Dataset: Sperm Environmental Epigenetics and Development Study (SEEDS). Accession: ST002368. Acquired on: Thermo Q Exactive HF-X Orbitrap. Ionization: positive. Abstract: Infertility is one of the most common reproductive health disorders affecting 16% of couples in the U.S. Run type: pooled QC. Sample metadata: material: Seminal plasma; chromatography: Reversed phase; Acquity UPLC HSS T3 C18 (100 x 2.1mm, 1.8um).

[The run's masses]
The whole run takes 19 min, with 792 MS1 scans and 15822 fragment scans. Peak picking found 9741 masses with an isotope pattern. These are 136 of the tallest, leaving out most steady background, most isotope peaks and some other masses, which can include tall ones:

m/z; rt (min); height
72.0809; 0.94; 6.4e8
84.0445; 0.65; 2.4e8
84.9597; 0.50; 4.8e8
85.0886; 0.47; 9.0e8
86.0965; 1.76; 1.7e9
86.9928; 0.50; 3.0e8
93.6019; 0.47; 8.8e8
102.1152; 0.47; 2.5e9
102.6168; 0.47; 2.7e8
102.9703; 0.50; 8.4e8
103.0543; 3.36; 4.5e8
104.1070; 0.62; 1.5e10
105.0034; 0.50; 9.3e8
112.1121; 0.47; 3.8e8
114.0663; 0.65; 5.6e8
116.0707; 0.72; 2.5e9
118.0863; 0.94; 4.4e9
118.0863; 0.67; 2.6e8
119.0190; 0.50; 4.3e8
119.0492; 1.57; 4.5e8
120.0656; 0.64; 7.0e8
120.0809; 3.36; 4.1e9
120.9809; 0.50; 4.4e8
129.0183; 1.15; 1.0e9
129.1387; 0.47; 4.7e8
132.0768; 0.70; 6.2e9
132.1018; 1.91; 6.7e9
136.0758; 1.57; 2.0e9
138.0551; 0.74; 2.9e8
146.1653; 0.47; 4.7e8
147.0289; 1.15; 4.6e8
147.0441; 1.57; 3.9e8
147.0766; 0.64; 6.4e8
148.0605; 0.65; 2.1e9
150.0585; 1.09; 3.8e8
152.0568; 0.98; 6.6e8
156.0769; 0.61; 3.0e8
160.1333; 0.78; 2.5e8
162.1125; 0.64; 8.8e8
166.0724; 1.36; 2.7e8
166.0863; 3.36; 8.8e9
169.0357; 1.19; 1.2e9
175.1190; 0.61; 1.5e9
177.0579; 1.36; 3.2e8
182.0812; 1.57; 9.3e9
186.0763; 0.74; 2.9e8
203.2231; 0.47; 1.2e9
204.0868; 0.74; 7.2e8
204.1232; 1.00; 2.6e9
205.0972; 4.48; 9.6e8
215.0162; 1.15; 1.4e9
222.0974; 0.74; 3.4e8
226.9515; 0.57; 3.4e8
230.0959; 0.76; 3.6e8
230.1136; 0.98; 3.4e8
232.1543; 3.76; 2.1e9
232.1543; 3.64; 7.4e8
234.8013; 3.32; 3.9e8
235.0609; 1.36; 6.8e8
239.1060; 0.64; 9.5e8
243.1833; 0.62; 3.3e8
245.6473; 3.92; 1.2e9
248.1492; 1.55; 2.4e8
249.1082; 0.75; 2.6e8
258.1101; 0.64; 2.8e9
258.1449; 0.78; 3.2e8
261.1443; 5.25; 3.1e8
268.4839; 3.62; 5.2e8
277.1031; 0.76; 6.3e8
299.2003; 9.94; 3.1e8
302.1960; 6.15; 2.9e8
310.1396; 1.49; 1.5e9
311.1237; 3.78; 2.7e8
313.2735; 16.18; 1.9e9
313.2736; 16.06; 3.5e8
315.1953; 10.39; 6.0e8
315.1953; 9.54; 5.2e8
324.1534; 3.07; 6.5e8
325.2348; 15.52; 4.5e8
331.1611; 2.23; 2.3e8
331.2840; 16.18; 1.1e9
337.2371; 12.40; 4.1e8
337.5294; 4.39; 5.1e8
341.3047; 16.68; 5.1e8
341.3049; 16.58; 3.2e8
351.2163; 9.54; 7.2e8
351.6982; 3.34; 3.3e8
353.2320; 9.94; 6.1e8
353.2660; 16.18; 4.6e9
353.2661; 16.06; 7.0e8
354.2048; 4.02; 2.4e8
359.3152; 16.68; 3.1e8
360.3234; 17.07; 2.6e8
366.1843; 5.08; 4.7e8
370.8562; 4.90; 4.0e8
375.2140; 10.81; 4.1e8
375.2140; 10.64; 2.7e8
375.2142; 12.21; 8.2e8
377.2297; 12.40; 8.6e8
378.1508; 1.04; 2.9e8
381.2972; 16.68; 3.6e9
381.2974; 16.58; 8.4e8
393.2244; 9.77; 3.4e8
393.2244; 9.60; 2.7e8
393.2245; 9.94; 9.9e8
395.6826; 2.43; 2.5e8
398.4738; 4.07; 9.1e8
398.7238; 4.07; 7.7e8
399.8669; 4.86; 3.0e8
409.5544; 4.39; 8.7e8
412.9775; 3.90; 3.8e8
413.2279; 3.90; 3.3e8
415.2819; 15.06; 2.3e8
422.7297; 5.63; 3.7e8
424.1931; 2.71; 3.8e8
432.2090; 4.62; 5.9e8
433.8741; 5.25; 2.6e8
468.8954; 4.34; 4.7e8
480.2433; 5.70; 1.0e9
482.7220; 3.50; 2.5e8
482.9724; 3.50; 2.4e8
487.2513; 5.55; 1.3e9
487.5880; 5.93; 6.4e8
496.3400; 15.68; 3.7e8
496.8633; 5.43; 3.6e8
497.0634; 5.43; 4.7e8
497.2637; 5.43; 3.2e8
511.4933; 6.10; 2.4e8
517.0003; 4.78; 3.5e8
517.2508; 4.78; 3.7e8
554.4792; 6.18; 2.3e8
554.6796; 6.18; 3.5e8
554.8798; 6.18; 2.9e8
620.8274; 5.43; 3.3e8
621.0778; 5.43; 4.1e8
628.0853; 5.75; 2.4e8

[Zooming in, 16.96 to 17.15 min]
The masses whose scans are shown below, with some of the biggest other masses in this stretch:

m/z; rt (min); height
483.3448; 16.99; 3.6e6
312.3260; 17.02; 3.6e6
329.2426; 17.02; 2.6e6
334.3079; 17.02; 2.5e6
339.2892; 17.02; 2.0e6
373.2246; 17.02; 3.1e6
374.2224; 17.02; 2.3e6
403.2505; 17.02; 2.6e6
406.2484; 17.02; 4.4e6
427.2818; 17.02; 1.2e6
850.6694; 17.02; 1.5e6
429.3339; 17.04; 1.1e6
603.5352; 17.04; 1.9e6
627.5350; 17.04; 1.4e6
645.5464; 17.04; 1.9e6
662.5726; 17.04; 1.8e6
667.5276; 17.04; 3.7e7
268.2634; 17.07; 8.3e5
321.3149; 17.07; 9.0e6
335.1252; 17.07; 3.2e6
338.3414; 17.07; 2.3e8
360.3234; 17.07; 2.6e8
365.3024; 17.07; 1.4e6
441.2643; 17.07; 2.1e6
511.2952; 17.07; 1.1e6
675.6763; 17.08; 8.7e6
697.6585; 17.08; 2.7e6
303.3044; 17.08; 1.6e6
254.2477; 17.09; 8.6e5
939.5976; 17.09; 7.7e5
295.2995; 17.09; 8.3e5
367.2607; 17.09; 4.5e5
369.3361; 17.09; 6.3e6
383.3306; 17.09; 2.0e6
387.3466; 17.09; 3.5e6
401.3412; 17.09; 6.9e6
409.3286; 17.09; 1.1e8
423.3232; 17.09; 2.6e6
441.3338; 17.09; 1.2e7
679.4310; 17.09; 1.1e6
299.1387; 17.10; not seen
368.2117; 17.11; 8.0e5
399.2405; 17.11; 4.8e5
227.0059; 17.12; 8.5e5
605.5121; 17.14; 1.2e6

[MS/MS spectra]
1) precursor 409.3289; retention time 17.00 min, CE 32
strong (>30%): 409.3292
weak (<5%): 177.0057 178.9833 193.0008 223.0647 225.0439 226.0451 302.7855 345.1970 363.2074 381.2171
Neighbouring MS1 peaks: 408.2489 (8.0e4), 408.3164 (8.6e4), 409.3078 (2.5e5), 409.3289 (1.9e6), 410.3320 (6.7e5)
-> The ion is C23H46NaO4+. Another ion of the same compound would help confirm this.

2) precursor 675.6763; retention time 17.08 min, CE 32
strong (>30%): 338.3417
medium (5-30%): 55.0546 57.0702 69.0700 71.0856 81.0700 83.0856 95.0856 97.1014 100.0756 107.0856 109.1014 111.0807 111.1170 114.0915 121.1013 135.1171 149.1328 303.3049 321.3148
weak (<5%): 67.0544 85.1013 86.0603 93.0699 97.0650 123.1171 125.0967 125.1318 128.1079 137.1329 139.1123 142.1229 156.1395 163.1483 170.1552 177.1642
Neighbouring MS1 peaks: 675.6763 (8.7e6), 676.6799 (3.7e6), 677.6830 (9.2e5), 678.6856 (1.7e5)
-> The ion is C44H87N2O2+. Likely class: Fatty Acyls.

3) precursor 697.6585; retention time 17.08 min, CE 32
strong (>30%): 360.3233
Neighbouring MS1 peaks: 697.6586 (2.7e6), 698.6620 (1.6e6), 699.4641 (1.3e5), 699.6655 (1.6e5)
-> The ion is C44H86N2NaO2+. Another ion of the same compound would help confirm this.

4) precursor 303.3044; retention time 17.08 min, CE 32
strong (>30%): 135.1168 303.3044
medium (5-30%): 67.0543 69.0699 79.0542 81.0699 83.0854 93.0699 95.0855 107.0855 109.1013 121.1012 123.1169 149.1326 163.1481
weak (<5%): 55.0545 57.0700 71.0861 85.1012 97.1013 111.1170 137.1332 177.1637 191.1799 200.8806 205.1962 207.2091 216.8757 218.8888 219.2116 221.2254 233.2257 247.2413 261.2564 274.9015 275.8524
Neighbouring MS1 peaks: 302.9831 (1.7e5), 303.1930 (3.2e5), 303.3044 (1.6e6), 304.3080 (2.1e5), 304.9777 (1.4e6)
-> The ion is C22H39+. Possibly formed in the source.

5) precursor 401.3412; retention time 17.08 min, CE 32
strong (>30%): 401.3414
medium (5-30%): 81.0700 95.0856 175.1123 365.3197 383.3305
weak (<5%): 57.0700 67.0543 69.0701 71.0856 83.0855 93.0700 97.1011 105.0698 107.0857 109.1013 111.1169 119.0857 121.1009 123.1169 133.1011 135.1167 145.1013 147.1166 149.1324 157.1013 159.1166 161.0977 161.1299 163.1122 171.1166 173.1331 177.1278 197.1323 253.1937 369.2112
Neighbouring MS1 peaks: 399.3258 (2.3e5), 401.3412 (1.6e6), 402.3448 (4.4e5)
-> [M+H]+ of 7-Oxocholesterol (C27H44O2); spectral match. CC(C)CCCC(C)C1CCC2C3C(=O)C=C4CC(O)CCC4(C)C3CCC12C No standard was run, so an isomer is possible. (Lipids and lipid-like molecules > Steroids and steroid derivatives)

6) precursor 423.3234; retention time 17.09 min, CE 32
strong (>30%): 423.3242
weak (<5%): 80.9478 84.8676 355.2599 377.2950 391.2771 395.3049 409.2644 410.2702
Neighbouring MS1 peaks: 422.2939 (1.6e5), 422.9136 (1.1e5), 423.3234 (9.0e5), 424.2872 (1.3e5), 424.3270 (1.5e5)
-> Comes out with scan 5, and together they fit one molecule, C27H44O2, as [M+H]+ there and [M+Na]+ here. That would make the ion C27H44NaO2+.

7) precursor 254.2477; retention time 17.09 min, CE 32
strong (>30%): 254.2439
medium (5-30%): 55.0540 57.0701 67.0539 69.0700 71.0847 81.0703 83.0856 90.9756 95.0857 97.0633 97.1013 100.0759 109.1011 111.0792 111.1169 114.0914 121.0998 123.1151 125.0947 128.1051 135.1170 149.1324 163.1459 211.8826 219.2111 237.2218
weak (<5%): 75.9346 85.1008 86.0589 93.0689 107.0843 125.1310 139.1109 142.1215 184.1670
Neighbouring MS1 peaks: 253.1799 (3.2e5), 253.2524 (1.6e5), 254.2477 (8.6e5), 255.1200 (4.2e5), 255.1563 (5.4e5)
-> Neutral losses: NH3 to 237.2218, H2O + NH3 to 219.2111. By mass alone: 97.1013 C7H13+, 95.0857 C7H11+, 83.0856 C6H11+, 69.0700 C5H9+, 57.0701 C4H9+. Ranked ion formulas (unconfirmed): C16H32NO+ 0.89.

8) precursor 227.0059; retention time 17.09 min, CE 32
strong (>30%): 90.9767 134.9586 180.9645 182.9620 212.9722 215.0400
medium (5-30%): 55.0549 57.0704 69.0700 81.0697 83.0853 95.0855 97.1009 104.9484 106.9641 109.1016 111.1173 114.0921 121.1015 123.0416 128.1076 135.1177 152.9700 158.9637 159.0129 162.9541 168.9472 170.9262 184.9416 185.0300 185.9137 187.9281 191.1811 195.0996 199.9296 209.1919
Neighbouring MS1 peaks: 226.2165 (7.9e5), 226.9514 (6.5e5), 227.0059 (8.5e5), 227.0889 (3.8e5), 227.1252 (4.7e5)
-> Likely inorganic or metal-containing ion. A better scan would help confirm this. The spectrum may be mixed.

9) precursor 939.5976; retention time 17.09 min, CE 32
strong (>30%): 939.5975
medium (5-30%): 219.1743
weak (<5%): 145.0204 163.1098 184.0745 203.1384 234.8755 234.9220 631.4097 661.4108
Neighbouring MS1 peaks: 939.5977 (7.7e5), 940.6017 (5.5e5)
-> [M+Na]+ of C56H84O10; best candidate, uncertain: CC(C)(C)c1cc(CCC(=O)OCC(CO)(COC(=O)CCc2cc(C(C)(C)C)c(O)c(C(C)(C)C)c2)COC(=O)CCc2cc(C(C)(C)C)c(O)c(C(C)(C)C)c2)cc(C(C)(C)C)c1O.
Structure candidates for C56H84O10 [M+Na]+, most likely first:
  CC(C)(C)c1cc(CCC(=O)OCC(CO)(COC(=O)CCc2cc(C(C)(C)C)c(O)c(C(C)(C)C)c2)COC(=O)CCc2cc(C(C)(C)C)c(O)c(C(C)(C)C)c2)cc(C(C)(C)C)c1O 66%
  none of these 34%

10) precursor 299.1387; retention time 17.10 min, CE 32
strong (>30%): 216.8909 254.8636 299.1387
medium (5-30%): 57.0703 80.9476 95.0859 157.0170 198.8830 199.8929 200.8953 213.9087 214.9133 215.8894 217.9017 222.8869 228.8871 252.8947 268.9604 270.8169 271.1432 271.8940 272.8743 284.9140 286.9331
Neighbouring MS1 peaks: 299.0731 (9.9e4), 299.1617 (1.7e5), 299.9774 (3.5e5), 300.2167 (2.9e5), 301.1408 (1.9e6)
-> Neutral losses: CO to 271.1432. Tentative composition C17H19N2O3+. A better scan would help confirm this. Much of the strong signal is not assigned to this ion.

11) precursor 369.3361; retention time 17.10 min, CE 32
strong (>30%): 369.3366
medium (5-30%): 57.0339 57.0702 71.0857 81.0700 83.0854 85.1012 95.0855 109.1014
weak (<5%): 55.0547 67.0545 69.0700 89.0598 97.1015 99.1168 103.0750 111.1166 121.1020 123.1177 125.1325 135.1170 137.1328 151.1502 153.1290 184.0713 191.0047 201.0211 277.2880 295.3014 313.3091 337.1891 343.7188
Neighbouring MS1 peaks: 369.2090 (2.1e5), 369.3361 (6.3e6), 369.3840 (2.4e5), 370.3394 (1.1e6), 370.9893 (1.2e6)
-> The ion is C23H45O3+.

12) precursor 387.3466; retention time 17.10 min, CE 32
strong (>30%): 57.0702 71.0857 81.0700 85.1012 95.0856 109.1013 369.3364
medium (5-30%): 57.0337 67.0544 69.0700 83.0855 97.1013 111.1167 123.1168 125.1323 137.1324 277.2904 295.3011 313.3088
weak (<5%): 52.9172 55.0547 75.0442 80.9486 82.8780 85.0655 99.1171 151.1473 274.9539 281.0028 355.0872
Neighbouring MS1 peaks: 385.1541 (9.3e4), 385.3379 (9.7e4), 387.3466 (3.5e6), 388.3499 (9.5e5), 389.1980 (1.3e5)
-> Neutral losses: H2O to 369.3364. A weak lead: MG 20:0, C23H46O4, [M+H]+.

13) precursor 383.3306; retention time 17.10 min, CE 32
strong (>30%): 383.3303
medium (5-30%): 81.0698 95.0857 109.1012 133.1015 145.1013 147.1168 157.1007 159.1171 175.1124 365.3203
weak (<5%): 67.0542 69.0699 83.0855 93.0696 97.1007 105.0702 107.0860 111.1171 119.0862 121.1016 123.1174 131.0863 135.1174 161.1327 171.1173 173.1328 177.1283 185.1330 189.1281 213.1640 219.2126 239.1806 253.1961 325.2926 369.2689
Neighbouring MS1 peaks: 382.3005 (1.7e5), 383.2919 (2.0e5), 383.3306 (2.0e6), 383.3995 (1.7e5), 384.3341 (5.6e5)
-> Comes out with scan 5, and the two masses fit one molecule, C27H44O2, as [M+H]+ there and [M+H-H2O]+ here. So this ion is probably C27H43O+.

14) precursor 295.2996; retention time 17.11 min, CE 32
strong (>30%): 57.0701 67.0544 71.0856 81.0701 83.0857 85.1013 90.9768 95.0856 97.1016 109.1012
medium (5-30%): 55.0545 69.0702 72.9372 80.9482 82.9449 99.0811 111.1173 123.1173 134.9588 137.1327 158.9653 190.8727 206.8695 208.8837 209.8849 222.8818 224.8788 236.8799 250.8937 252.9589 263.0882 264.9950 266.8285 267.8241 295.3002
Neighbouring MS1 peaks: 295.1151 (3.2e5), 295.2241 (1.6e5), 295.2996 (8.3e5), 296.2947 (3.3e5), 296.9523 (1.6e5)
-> Tentative composition C20H39O+. The spectrum may be mixed.

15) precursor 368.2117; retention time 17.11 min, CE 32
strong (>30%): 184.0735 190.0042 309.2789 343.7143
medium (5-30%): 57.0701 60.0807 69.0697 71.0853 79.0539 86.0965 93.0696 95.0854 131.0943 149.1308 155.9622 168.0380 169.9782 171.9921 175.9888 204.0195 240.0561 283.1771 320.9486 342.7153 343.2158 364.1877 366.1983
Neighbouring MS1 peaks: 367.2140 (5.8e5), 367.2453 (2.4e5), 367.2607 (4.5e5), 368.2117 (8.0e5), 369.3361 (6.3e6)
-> By mass alone: 95.0854 C7H11+, 93.0696 C7H9+, 86.0965 C5H12N+, 60.0807 C3H10N+, 57.0701 C4H9+.

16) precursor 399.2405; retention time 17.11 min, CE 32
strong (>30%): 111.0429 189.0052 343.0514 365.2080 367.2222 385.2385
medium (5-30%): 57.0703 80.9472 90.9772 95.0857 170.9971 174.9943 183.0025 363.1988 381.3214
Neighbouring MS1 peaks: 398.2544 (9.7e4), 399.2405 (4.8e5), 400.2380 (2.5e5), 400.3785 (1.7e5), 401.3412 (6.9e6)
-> By mass alone: 95.0857 C7H11+, 57.0703 C4H9+.

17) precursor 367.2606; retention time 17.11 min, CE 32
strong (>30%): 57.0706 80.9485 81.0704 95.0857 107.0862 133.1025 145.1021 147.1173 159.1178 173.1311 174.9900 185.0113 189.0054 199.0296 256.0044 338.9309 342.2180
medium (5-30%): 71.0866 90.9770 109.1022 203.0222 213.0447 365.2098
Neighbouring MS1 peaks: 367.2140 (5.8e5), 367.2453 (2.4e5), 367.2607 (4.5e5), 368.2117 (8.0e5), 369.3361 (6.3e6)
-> The ion is C23H36NaO2+. Another ion of the same compound would help confirm this. The spectrum may be mixed.

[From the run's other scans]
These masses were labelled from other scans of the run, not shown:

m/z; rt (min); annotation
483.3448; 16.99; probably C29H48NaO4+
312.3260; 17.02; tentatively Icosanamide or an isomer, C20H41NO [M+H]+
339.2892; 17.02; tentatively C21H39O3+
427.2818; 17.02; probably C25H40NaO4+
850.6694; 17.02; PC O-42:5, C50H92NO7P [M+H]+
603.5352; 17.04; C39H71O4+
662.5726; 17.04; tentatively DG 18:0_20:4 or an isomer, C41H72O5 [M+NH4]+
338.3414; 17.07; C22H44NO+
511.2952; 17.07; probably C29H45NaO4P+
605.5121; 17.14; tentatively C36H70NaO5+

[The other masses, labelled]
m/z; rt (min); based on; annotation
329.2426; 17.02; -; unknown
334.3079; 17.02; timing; probably [M+Na]+ of the molecule that gives 312.3260 (tentatively Icosanamide or an isomer)
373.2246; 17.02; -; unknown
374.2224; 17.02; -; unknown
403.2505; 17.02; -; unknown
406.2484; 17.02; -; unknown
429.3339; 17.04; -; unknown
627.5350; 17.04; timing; probably [M+H-H2O]+ of the molecule that gives 662.5726 (tentatively DG 18:0_20:4 or an isomer)
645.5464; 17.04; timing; probably [M+H]+ of the molecule that gives 662.5726 (tentatively DG 18:0_20:4 or an isomer)
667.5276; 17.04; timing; probably [M+Na]+ of the molecule that gives 662.5726 (tentatively DG 18:0_20:4 or an isomer)
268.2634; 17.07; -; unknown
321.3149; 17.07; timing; probably [M+H-NH3]+ of the molecule that gives 338.3414 (C22H43NO)
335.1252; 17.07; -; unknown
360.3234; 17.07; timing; probably [M+Na]+ of the molecule that gives 338.3414 (C22H43NO)
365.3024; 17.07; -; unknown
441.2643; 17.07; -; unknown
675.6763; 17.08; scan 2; C44H87N2O2+
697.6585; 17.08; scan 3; probably C44H86N2NaO2+
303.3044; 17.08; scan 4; C22H39+
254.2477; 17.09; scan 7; unknown
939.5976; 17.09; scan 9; tentatively CC(C)(C)c1cc(CCC(=O)OCC(CO)(COC(=O)CCc2cc(C(C)(C)C)c(O)c(C(C)(C)C)c2)COC(=O)CCc2cc(C(C)(C)C)c(O)c(C(C)(C)C)c2)cc(C(C)(C)C)c1O, C56H84O10 [M+Na]+, usually a lab contaminant
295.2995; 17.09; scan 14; tentatively C20H39O+ (the spectrum may be mixed)
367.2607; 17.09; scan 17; probably C23H36NaO2+ (the spectrum may be mixed)
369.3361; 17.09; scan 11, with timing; probably [M+H-H2O]+ of the molecule that gives 387.3466 (tentatively MG 20:0)
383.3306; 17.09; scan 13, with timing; probably [M+H-H2O]+ of the molecule that gives 401.3412 (putatively 7-Oxocholesterol)
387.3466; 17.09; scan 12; tentatively MG 20:0, C23H46O4 [M+H]+
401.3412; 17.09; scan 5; putatively 7-Oxocholesterol, C27H44O2 [M+H]+
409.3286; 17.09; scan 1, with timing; probably [M+Na]+ of the molecule that gives 387.3466 (tentatively MG 20:0)
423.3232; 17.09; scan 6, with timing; probably [M+Na]+ of the molecule that gives 401.3412 (putatively 7-Oxocholesterol)
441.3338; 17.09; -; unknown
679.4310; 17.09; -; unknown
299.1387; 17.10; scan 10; tentatively C17H19N2O3+ (the spectrum may be mixed) (not in the survey scan, so doubtful)
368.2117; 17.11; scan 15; unknown
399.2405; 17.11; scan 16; unknown
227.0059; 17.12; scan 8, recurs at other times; probably an inorganic or metal-containing ion (perhaps background, or a peak's tail)

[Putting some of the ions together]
- At 17.02 min, 2 masses probably come from one molecule, tentatively Icosanamide or an isomer (C20H41NO): 312.3260 [M+H]+ and 334.3079 [M+Na]+.
- At 17.04 min, 4 masses probably come from one molecule, tentatively DG 18:0_20:4 or an isomer (C41H72O5): 662.5726 [M+NH4]+, 645.5464 [M+H]+, 667.5276 [M+Na]+ and 627.5350 [M+H-H2O]+.
- At 17.07 min, 3 masses probably come from one molecule, C22H43NO: 338.3414 [M+H]+, 360.3234 [M+Na]+ and 321.3149 [M+H-NH3]+.
- At 17.09 min, 3 masses probably come from one molecule, putatively 7-Oxocholesterol (C27H44O2): 401.3412 [M+H]+, 423.3232 [M+Na]+ and 383.3306 [M+H-H2O]+.
- At 17.09 min, 3 masses probably come from one molecule, tentatively MG 20:0 (C23H46O4): 387.3466 [M+H]+, 409.3286 [M+Na]+ and 369.3361 [M+H-H2O]+.